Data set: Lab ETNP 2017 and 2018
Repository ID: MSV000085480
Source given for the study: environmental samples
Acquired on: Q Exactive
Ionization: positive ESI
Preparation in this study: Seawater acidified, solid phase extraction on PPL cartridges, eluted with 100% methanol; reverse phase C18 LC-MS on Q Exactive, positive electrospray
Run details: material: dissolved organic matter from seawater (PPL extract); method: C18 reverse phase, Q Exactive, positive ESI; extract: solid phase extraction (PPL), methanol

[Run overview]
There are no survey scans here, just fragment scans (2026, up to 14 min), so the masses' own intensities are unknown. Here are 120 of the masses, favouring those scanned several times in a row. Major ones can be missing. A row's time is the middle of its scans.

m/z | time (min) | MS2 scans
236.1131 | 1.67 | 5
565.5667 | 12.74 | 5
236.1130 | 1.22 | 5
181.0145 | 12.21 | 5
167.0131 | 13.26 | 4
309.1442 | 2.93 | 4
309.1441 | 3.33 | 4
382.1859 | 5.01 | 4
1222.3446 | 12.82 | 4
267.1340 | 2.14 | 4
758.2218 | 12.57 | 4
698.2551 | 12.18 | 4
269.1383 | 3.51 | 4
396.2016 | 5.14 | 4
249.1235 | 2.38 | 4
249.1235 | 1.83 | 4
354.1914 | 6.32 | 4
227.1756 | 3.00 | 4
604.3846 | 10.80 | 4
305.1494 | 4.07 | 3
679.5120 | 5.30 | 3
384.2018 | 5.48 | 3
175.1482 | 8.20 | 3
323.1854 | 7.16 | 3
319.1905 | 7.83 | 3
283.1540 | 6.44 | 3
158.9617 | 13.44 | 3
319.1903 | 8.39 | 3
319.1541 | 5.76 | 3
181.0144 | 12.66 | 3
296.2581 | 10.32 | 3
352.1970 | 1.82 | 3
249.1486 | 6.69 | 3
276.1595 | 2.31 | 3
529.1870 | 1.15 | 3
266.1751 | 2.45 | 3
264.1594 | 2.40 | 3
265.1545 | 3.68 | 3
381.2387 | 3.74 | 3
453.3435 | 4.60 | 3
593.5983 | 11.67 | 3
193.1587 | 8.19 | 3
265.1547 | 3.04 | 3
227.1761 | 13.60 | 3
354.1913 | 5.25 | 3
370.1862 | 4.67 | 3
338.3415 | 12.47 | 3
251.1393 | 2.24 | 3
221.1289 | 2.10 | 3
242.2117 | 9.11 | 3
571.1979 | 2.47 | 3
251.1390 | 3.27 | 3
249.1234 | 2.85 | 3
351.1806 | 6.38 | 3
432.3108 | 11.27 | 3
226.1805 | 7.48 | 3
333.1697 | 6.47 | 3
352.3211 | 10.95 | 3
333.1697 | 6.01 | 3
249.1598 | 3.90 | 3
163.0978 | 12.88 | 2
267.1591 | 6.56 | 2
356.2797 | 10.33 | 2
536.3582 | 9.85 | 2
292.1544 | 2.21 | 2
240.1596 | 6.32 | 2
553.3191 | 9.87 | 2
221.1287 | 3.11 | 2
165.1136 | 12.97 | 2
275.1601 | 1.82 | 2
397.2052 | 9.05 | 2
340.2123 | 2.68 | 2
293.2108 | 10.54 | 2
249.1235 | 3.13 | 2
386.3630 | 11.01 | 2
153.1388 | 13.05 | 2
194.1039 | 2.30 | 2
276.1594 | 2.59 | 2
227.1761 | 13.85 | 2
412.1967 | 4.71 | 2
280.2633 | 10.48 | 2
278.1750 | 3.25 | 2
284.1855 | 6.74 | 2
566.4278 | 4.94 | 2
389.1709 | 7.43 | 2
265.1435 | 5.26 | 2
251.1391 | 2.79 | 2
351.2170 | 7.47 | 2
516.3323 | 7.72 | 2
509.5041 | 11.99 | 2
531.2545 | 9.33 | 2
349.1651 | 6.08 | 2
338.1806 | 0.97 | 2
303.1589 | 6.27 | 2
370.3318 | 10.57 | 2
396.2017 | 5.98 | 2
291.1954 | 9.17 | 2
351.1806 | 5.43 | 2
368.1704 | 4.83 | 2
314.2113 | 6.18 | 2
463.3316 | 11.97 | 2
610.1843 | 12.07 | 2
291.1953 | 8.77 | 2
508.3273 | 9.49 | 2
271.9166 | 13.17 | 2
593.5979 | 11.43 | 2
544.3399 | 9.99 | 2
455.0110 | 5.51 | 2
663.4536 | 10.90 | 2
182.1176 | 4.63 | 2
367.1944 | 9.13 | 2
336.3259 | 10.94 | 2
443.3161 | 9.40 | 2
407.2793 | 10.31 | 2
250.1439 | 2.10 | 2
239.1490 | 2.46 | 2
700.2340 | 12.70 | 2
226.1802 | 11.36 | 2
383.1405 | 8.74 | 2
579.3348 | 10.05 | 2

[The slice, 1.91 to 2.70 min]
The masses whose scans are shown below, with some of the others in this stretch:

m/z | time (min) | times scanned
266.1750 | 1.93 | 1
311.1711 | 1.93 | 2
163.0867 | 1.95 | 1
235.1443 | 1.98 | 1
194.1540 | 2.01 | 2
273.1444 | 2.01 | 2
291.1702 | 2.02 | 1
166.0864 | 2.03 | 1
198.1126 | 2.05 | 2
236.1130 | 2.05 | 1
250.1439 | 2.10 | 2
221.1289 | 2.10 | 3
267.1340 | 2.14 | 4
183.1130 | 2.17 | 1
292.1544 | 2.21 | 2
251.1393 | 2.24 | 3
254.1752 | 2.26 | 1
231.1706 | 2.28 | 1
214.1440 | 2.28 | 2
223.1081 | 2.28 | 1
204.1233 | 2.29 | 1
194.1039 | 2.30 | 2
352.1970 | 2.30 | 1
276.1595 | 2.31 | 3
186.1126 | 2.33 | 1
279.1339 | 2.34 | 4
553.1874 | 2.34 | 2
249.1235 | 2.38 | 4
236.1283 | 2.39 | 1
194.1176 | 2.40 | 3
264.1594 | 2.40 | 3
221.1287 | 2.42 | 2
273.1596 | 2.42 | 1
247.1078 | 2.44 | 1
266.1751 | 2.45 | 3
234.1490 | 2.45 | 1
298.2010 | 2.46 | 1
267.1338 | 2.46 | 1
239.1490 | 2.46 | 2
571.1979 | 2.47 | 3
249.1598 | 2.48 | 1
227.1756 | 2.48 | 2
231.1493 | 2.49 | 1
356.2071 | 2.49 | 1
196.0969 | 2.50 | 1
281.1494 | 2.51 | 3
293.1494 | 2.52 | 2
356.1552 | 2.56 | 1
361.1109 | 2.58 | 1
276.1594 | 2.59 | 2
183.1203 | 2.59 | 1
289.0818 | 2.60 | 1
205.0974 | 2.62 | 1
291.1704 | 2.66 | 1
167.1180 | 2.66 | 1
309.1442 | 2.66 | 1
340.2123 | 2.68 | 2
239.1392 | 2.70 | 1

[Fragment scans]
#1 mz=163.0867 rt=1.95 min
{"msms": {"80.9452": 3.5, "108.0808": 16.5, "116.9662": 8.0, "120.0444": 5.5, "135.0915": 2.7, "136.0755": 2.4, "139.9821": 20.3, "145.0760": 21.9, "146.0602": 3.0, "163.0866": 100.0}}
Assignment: C9H11N2O+; most likely C9H10N2O as [M+H]+. No structure assigned.
Peak assignments: m/z 163.0866 C9H11N2O+ precursor | m/z 146.0602 C9H8NO+ loss of NH3 | m/z 145.0760 C9H9N2+ loss of H2O | m/z 136.0755 C8H10NO+ loss of HCN | m/z 135.0915 C8H11N2+ loss of CO | m/z 120.0444 C7H6NO+ loss of C2H5N | m/z 108.0808 C7H10N+ loss of C2HNO
Candidates for C9H10N2O [M+H]+, with the chance of each: 0.13 3-methyl-7,8-dihydro-6H-1,6-naphthyridin-5-one, Cc1cnc2c(c1)C(=O)NCC2 | 0.07 4-methyl-7,8-dihydro-6H-1,6-naphthyridin-5-one, Cc1ccnc2c1C(=O)NCC2 | 0.80 other

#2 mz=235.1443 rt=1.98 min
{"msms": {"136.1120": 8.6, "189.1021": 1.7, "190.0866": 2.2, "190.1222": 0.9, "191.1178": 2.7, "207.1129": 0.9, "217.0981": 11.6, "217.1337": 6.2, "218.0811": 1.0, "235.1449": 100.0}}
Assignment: Composition C13H19N2O2+; not identified further. This ion alone may not settle the call.
Peak assignments: m/z 235.1449 C13H19N2O2+ precursor | m/z 217.1337 C13H17N2O+ loss of H2O | m/z 207.1129 C11H15N2O2+ loss of C2H4 | m/z 191.1178 C11H15N2O+ loss of C2H4O | m/z 190.1222 C12H16NO+ loss of CH3NO | m/z 190.0866 C11H12NO2+ loss of C2H7N | m/z 189.1021 C11H13N2O+ loss of C2H6O | m/z 136.1120 C9H14N+ loss of C4H5NO2

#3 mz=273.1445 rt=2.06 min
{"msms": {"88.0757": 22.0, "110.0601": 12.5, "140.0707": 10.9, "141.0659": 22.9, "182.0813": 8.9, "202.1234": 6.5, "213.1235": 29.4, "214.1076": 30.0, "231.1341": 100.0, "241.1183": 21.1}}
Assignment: Composition C12H21N2O5+; not identified further.
Peak assignments: m/z 241.1183 C11H17N2O4+ loss of CH4O | m/z 231.1341 C10H19N2O4+ loss of C2H2O | m/z 214.1076 C10H16NO4+ loss of C2H5NO | m/z 213.1235 C10H17N2O3+ loss of C2H4O2 | m/z 182.0813 C9H12NO3+ loss of C3H9NO2 | m/z 141.0659 C6H9N2O2+ loss of C6H12O3 | m/z 140.0707 C7H10NO2+ loss of C5H11NO3 | m/z 110.0601 C6H8NO+ loss of C6H13NO4 | m/z 88.0757 C4H10NO+ loss of C8H11NO4

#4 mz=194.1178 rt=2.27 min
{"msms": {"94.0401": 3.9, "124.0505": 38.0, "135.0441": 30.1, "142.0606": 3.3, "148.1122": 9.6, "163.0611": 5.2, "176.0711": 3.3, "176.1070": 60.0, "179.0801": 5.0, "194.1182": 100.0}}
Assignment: Composition C11H16NO2+; not identified further. A better scan would help confirm this.
Peak assignments: m/z 194.1182 C11H16NO2+ precursor | m/z 176.1070 C11H14NO+ loss of H2O | m/z 148.1122 C10H14N+ loss of CH2O2 | m/z 135.0441 C8H7O2+ loss of C3H9N

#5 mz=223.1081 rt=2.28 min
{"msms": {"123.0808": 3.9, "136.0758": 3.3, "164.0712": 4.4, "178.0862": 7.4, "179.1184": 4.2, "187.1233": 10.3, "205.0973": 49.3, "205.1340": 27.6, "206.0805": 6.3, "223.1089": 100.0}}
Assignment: C11H15N2O3+; most likely C11H14N2O3 as [M+H]+. No structure assigned.
Peak assignments: m/z 223.1089 C11H15N2O3+ precursor | m/z 206.0805 C11H12NO3+ loss of NH3 | m/z 205.0973 C11H13N2O2+ loss of H2O | m/z 179.1184 C10H15N2O+ loss of CO2 | m/z 178.0862 C10H12NO2+ loss of CH3NO | m/z 164.0712 C9H10NO2+ loss of C2H5NO | m/z 136.0758 C8H10NO+ loss of C3H5NO2 | m/z 123.0808 C8H11O+ loss of C3H4N2O2

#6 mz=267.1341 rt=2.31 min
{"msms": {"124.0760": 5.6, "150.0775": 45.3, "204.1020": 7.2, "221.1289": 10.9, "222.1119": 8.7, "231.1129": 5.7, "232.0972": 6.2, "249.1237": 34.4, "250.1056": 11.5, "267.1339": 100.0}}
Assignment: Composition C13H19N2O4+; not identified further.
Peak assignments: m/z 267.1339 C13H19N2O4+ precursor | m/z 249.1237 C13H17N2O3+ loss of H2O | m/z 232.0972 C13H14NO3+ loss of H2O + NH3 | m/z 231.1129 C13H15N2O2+ loss of 2 H2O | m/z 222.1119 C12H16NO3+ loss of CH3NO | m/z 221.1289 C12H17N2O2+ loss of CH2O2 | m/z 204.1020 C12H14NO2+ loss of CH5NO2 | m/z 124.0760 C7H10NO+ loss of C6H9NO3

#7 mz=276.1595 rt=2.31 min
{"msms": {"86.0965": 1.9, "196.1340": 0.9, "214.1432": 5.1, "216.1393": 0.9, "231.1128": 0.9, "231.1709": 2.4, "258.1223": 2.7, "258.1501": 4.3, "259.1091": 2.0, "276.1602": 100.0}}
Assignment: Composition C16H22NO3+; not identified further.

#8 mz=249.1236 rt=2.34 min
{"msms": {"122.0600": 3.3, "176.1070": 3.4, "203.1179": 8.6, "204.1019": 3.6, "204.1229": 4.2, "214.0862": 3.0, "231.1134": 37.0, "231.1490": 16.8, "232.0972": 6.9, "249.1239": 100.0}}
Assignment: Best ion formula, uncertain: C13H17N2O3+.
Peak assignments: m/z 249.1239 C13H17N2O3+ precursor | m/z 232.0972 C13H14NO3+ loss of NH3 | m/z 231.1134 C13H15N2O2+ loss of H2O | m/z 214.0862 C13H12NO2+ loss of H2O + NH3 | m/z 204.1019 C12H14NO2+ loss of CH3NO | m/z 203.1179 C12H15N2O+ loss of CH2O2 | m/z 176.1070 C11H14NO+ loss of C2H3NO2 | m/z 122.0600 C7H8NO+ loss of C6H9NO2

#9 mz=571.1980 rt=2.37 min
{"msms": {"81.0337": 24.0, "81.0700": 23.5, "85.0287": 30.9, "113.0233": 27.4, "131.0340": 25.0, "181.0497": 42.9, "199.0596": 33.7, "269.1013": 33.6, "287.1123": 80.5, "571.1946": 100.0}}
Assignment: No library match. Formula candidates: C21H35N2O16+ 0.86. Under C21H35N2O16+: fragments: 287.1123 C13H19O7+, 269.1013 C13H17O6+, 199.0596 C9H11O5+, 181.0497 C9H9O4+, 131.0340 C5H7O4+, 113.0233 C5H5O3+, 85.0287 C4H5O2+, 81.0700 C6H9+, 81.0337 C5H5O+.

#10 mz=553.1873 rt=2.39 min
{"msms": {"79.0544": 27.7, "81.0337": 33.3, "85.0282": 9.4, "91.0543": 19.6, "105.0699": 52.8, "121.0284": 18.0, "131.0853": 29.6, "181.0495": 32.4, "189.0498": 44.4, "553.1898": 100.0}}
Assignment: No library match. Formula: undetermined. Fragments with one fitting formula: 131.0853 C10H11+, 105.0699 C8H9+, 91.0543 C7H7+, 85.0282 C4H5O2+, 81.0337 C5H5O+, 79.0544 C6H7+. Often a marker: 91.0543 (benzyl or tropylium); isomers are possible.

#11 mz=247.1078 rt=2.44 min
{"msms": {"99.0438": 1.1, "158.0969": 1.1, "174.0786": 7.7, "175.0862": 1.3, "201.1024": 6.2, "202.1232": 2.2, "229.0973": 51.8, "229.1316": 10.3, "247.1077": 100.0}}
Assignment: Composition C13H15N2O3+; not identified further.
Peak assignments: m/z 247.1077 C13H15N2O3+ precursor | m/z 229.0973 C13H13N2O2+ loss of H2O | m/z 201.1024 C12H13N2O+ loss of CH2O2 | m/z 174.0786 C10H10N2O+•

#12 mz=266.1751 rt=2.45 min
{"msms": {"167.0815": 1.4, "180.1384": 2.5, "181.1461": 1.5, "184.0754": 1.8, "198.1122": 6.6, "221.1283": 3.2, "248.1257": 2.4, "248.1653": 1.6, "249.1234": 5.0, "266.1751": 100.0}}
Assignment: Best ion formula, uncertain: C15H24NO3+.

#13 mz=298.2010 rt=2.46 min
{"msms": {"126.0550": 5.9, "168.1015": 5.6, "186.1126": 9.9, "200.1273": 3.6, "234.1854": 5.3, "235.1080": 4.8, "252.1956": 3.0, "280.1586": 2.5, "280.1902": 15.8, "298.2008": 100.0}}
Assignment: Composition C16H28NO4+; not identified further.
Peak assignments: m/z 298.2008 C16H28NO4+ precursor | m/z 280.1902 C16H26NO3+ loss of H2O | m/z 252.1956 C15H26NO2+ loss of CH2O2 | m/z 234.1854 C15H24NO+ loss of CH2O2 + H2O | m/z 200.1273 C10H18NO3+ loss of C6H10O | m/z 186.1126 C9H16NO3+ loss of C7H12O | m/z 168.1015 C9H14NO2+ loss of C7H14O2 | m/z 126.0550 C6H8NO2+ loss of C10H20O2

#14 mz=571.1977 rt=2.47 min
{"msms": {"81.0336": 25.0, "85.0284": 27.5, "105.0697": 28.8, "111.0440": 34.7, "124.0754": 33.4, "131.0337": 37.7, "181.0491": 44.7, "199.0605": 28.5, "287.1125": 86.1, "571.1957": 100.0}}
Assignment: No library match. Formula candidates: C21H35N2O16+ 0.80; C33H31O9+ 0.10. Under C21H35N2O16+: fragment formulas: 287.1125 C13H19O7+, 199.0605 C9H11O5+, 181.0491 C9H9O4+, 131.0337 C5H7O4+, 124.0754 C7H10NO+, 111.0440 C6H7O2+, 105.0697 C8H9+, 85.0284 C4H5O2+, 81.0336 C5H5O+.

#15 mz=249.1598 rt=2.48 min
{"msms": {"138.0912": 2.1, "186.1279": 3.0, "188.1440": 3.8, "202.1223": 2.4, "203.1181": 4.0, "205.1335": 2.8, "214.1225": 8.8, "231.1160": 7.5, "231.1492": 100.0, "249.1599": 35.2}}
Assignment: Composition C14H21N2O2+; not identified further.
Peak assignments: m/z 249.1599 C14H21N2O2+ precursor | m/z 231.1492 C14H19N2O+ loss of H2O | m/z 214.1225 C14H16NO+ loss of H2O + NH3

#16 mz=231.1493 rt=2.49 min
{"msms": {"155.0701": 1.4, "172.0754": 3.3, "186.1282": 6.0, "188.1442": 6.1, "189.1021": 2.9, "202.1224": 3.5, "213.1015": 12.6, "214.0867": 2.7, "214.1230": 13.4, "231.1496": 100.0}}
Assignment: Composition C14H19N2O+; not identified further.
Peak assignments: m/z 231.1496 C14H19N2O+ precursor | m/z 214.1230 C14H16NO+ loss of NH3 | m/z 202.1224 C13H16NO+ loss of CH3N | m/z 189.1021 C11H13N2O+ loss of C3H6 | m/z 188.1442 C13H18N+ loss of HNCO | m/z 186.1282 C13H16N+ loss of CH3NO | m/z 172.0754 C11H10NO+ loss of C3H9N

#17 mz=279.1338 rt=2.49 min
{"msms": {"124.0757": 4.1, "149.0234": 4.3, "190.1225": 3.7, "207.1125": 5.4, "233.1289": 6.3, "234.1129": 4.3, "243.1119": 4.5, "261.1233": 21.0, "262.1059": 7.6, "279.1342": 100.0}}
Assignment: Composition C14H19N2O4+; not identified further.
Peak assignments: m/z 279.1342 C14H19N2O4+ precursor | m/z 261.1233 C14H17N2O3+ loss of H2O | m/z 243.1119 C14H15N2O2+ loss of 2 H2O | m/z 234.1129 C13H16NO3+ loss of CH3NO | m/z 233.1289 C13H17N2O2+ loss of CH2O2 | m/z 207.1125 C11H15N2O2+ loss of C3H4O2 | m/z 190.1225 C12H16NO+ loss of C2H3NO3 | m/z 149.0234 C8H5O3+ loss of C6H14N2O | m/z 124.0757 C7H10NO+ loss of C7H9NO3

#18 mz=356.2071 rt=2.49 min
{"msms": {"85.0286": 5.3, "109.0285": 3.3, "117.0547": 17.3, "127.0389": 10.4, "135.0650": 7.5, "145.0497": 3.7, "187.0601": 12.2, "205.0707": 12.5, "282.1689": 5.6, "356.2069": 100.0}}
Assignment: Best ion formula, uncertain: C18H30NO6+.
Peak assignments: m/z 356.2069 C18H30NO6+ precursor | m/z 205.0707 C8H13O6+ loss of C10H17N | m/z 187.0601 C8H11O5+ loss of C10H19NO | m/z 145.0497 C6H9O4+ | m/z 135.0650 C5H11O4+ | m/z 127.0389 C6H7O3+ | m/z 117.0547 C5H9O3+ | m/z 109.0285 C6H5O2+ | m/z 85.0286 C4H5O2+

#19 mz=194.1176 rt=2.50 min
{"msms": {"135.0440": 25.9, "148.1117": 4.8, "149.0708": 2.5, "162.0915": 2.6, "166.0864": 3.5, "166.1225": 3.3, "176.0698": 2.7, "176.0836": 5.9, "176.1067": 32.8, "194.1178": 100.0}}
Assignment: C11H16NO2+; most likely C11H15NO2 as [M+H]+. No structure assigned.
Peak assignments: m/z 194.1178 C11H16NO2+ precursor | m/z 176.1067 C11H14NO+ loss of H2O | m/z 176.0836 C11H12O2+• | m/z 166.1225 C10H16NO+ loss of CO | m/z 166.0864 C9H12NO2+ loss of C2H4 | m/z 162.0915 C10H12NO+ loss of CH4O | m/z 148.1117 C10H14N+ loss of CH2O2 | m/z 135.0440 C8H7O2+ loss of C3H9N

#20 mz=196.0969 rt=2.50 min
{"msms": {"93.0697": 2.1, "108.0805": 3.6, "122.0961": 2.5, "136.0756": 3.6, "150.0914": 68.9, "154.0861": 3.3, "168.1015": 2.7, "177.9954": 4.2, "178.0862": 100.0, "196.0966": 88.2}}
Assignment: Composition C10H14NO3+; not identified further.
Peak assignments: m/z 196.0966 C10H14NO3+ precursor | m/z 178.0862 C10H12NO2+ loss of H2O | m/z 150.0914 C9H12NO+ loss of CH2O2

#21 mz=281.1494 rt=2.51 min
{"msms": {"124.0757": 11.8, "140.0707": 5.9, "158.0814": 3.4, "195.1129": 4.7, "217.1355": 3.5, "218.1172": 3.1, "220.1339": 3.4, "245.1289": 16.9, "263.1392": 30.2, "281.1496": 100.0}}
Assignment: Composition C14H21N2O4+; not identified further.
Peak assignments: m/z 281.1496 C14H21N2O4+ precursor | m/z 263.1392 C14H19N2O3+ loss of H2O | m/z 245.1289 C14H17N2O2+ loss of 2 H2O | m/z 220.1339 C13H18NO2+ loss of CH3NO2 | m/z 218.1172 C13H16NO2+ loss of CH5NO2 | m/z 195.1129 C10H15N2O2+ loss of C4H6O2 | m/z 158.0814 C7H12NO3+ loss of C7H9NO | m/z 140.0707 C7H10NO2+ loss of C7H11NO2 | m/z 124.0757 C7H10NO+ loss of C7H11NO3

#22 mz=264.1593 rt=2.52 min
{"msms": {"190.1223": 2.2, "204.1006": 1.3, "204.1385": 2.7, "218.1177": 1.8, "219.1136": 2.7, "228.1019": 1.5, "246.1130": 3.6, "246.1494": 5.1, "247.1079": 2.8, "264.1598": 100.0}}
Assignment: C15H22NO3+; most likely C15H21NO3 as [M+H]+. No structure assigned.
Peak assignments: m/z 264.1598 C15H22NO3+ precursor | m/z 246.1494 C15H20NO2+ loss of H2O | m/z 218.1177 C13H16NO2+ loss of C2H6O | m/z 204.1385 C13H18NO+ loss of C2H4O2 | m/z 190.1223 C12H16NO+ loss of C3H6O2

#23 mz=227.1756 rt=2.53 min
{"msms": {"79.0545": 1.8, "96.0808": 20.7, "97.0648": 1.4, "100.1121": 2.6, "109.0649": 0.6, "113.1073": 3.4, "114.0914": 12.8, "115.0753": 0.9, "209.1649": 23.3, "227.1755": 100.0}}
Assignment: Composition C12H23N2O2+; not identified further.
Peak assignments: m/z 227.1755 C12H23N2O2+ precursor | m/z 209.1649 C12H21N2O+ loss of H2O | m/z 114.0914 C6H12NO+ loss of C6H11NO | m/z 113.1073 C6H13N2+ loss of C6H10O2 | m/z 100.1121 C6H14N+ loss of C6H9NO2 | m/z 97.0648 C6H9O+ loss of C6H14N2O | m/z 96.0808 C6H10N+ loss of C6H13NO2 | m/z 79.0545 C6H7+ loss of C6H16N2O2

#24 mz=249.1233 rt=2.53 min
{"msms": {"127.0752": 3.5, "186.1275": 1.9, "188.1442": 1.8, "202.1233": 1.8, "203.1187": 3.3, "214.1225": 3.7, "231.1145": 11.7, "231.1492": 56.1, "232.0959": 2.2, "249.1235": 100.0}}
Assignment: Composition C13H17N2O3+; not identified further.

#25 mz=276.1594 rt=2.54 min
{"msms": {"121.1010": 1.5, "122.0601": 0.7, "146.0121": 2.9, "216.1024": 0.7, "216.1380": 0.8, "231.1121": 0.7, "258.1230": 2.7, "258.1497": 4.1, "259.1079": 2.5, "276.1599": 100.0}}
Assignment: Best ion formula, uncertain: C16H22NO3+.
Peak assignments: m/z 276.1599 C16H22NO3+ precursor | m/z 258.1497 C16H20NO2+ loss of H2O | m/z 216.1380 C14H18NO+ loss of C2H4O2 | m/z 216.1024 C13H14NO2+ loss of C3H8O | m/z 122.0601 C7H8NO+ loss of C9H14O2

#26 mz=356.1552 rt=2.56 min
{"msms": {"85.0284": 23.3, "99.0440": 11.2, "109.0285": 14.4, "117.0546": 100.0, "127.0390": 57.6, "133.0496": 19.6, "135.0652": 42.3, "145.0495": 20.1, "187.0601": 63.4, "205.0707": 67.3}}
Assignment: C13H26NO10+; most likely C13H22O10 as [M+NH4]+. No structure assigned. Class: Glycerolipids.
Peak assignments: m/z 205.0707 C8H13O6+ loss of C5H13NO4 | m/z 187.0601 C8H11O5+ | m/z 145.0495 C6H9O4+ | m/z 135.0652 C5H11O4+ | m/z 133.0496 C5H9O4+ | m/z 127.0390 C6H7O3+ | m/z 117.0546 C5H9O3+ | m/z 109.0285 C6H5O2+ | m/z 99.0440 C5H7O2+ | m/z 85.0284 C4H5O2+

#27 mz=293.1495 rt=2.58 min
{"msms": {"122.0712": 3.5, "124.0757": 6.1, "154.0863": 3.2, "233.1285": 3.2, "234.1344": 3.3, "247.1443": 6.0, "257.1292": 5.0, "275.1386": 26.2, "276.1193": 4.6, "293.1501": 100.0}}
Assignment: Composition C15H21N2O4+; not identified further.
Peak assignments: m/z 293.1501 C15H21N2O4+ precursor | m/z 275.1386 C15H19N2O3+ loss of H2O | m/z 257.1292 C15H17N2O2+ loss of 2 H2O | m/z 247.1443 C14H19N2O2+ loss of CH2O2 | m/z 233.1285 C13H17N2O2+ loss of C2H4O2 | m/z 154.0863 C8H12NO2+ loss of C7H9NO2 | m/z 124.0757 C7H10NO+ loss of C8H11NO3

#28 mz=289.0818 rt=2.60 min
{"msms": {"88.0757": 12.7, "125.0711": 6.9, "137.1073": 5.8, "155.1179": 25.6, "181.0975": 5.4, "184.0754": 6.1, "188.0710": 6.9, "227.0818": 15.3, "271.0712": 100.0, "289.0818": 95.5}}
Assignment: C14H13N2O5+ fits the precursor's mass; [M+H]+ of C14H12N2O5. Structure not assigned.
Peak assignments: m/z 289.0818 C14H13N2O5+ precursor | m/z 271.0712 C14H11N2O4+ loss of H2O | m/z 227.0818 C13H11N2O2+ loss of CH2O3 | m/z 188.0710 C11H10NO2+ loss of C3H3NO3 | m/z 184.0754 C12H10NO+ loss of C2H3NO4 | m/z 125.0711 C6H9N2O+ loss of C8H4O4

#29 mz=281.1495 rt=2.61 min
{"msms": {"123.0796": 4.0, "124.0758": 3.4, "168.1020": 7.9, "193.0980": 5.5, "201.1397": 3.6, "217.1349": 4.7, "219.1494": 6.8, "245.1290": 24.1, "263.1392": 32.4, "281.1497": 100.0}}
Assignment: Composition C14H21N2O4+; not identified further.
Peak assignments: m/z 281.1497 C14H21N2O4+ precursor | m/z 263.1392 C14H19N2O3+ loss of H2O | m/z 245.1290 C14H17N2O2+ loss of 2 H2O | m/z 219.1494 C13H19N2O+ loss of CH2O3 | m/z 193.0980 C10H13N2O2+ loss of C4H8O2 | m/z 168.1020 C9H14NO2+ loss of C5H7NO2 | m/z 124.0758 C7H10NO+ loss of C7H11NO3 | m/z 123.0796 C8H11O+ loss of C6H10N2O3

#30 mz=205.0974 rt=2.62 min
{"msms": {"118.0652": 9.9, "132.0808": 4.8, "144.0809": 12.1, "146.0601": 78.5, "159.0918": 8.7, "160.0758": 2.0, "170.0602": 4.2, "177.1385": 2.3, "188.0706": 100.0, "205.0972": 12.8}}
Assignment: [M+H]+, C11H12N2O2, NC(Cc1c[nH]c2ccccc12)C(=O)O, Tryptophan [level 2] Ambiguous: O=C(O)CNCc1c[nH]c2ccccc12 fits too. Compound class: Indoles and derivatives.
Peak assignments: m/z 205.0972 C11H13N2O2+ precursor | m/z 188.0706 C11H10NO2+ loss of NH3 | m/z 170.0602 C11H8NO+ loss of H2O + NH3 | m/z 160.0758 C10H10NO+ loss of CH3NO | m/z 159.0918 C10H11N2+ loss of CH2O2 | m/z 146.0601 C9H8NO+ loss of C2H5NO | m/z 144.0809 C10H10N+ loss of CH3NO2 | m/z 132.0808 C9H10N+ loss of C2H3NO2 | m/z 118.0652 C8H8N+ loss of C3H5NO2

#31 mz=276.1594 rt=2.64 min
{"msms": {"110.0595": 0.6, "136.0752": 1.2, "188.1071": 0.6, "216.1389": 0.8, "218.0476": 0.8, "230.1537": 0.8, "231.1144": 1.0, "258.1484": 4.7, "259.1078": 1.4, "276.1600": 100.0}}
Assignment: Composition C16H22NO3+; not identified further.
Peak assignments: m/z 276.1600 C16H22NO3+ precursor | m/z 258.1484 C16H20NO2+ loss of H2O | m/z 230.1537 C15H20NO+ loss of CH2O2 | m/z 216.1389 C14H18NO+ loss of C2H4O2 | m/z 188.1071 C12H14NO+ loss of C4H8O2 | m/z 136.0752 C8H10NO+ loss of C8H12O2 | m/z 110.0595 C6H8NO+ loss of C10H14O2
Candidates for C16H21NO3 [M+H]+, with the chance of each: 0.29 CC1=C2CC3(C)C(=CC(O)C(O)C3C)C=C2N(C)C1=O | 0.07 Annotine, CC12CC34C5CCCN3CC=CC4(O)C1CC5OC2=O | 0.07 CCC1C2=C3C(CC(=O)N3CCCC2)C2CC(=O)OC12 | 0.05 CC1CC(=O)N2C=CCC3=C(CCC2)C(CC3=O)C1O (in silico) | 0.52 other

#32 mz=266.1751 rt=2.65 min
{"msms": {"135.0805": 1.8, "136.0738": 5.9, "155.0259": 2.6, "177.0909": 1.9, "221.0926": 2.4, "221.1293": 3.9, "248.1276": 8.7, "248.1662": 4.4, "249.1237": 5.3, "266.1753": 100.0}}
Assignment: C15H24NO3+; most likely C15H23NO3 as [M+H]+. No structure assigned.

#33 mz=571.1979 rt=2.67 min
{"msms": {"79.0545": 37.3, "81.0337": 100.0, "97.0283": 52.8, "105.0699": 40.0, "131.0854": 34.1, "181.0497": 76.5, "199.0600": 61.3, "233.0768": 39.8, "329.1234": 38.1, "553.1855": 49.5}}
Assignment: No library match. Formula candidates: C21H35N2O16+ 0.56; C33H31O9+ 0.43. If right, neutral C21H34N2O16, [M+H]+. Under C21H35N2O16+: fragment formulas: 329.1234 C15H21O8+, 233.0768 C8H13N2O6+, 199.0600 C9H11O5+, 181.0497 C9H9O4+, 131.0854 C10H11+, 105.0699 C8H9+, 97.0283 C5H5O2+, 81.0337 C5H5O+, 79.0545 C6H7+.

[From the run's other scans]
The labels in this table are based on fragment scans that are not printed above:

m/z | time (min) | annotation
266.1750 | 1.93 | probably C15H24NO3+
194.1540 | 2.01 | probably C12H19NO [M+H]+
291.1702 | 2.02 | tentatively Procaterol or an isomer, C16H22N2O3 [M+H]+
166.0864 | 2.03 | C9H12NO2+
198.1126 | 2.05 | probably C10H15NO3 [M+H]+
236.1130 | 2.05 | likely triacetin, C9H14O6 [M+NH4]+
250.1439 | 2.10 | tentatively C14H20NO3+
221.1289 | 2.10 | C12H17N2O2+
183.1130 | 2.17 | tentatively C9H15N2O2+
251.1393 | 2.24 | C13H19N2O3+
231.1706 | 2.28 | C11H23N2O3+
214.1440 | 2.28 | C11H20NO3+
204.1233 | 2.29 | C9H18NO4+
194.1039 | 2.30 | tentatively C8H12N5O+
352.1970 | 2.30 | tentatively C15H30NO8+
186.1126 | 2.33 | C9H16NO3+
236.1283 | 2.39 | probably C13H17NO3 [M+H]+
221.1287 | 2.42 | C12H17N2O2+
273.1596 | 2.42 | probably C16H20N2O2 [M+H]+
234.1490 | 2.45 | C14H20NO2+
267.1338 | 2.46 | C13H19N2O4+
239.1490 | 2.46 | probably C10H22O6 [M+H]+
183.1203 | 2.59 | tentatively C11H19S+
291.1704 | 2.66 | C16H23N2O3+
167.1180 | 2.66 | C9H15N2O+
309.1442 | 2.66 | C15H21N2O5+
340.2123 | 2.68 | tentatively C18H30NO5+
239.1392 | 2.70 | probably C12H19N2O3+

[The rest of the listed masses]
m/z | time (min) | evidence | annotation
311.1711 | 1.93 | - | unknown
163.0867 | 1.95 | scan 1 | probably C9H10N2O [M+H]+
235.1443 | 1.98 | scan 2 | probably C13H19N2O2+
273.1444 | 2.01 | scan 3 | C12H21N2O5+
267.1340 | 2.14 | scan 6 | C13H19N2O4+
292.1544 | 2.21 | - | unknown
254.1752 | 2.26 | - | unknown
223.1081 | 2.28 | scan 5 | probably C11H14N2O3 [M+H]+
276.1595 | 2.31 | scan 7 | probably C16H22NO3+
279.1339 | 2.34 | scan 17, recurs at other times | C14H19N2O4+ (perhaps background, or a peak's tail)
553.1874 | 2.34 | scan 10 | unknown
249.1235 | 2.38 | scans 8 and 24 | tentatively C13H17N2O3+
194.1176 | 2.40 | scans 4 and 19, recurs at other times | probably C11H15NO2 [M+H]+ (perhaps background, or a peak's tail)
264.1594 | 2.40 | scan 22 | probably C15H21NO3 [M+H]+
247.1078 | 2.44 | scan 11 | C13H15N2O3+
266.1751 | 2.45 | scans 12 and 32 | probably C15H23NO3 [M+H]+
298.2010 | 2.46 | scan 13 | C16H28NO4+
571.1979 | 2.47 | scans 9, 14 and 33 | unknown
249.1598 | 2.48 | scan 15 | C14H21N2O2+
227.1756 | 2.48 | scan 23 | C12H23N2O2+
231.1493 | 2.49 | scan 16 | C14H19N2O+
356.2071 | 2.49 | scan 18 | tentatively C18H30NO6+
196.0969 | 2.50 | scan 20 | C10H14NO3+
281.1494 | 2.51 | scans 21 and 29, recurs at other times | C14H21N2O4+ (perhaps background, or a peak's tail)
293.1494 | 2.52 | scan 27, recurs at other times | C15H21N2O4+ (perhaps background, or a peak's tail)
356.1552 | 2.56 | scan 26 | probably C13H22O10 [M+NH4]+
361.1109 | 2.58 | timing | probably [M+Na]+ of the molecule that gives 356.1552 (C13H22O10)
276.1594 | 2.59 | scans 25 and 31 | tentatively C16H22NO3+
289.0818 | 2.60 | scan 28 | probably C14H12N2O5 [M+H]+
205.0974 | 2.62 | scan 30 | putatively Tryptophan or an isomer, C11H12N2O2 [M+H]+

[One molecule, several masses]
- At 2.56 min, 2 masses probably come from one molecule, C13H22O10: 356.1552 [M+NH4]+ and 361.1109 [M+Na]+.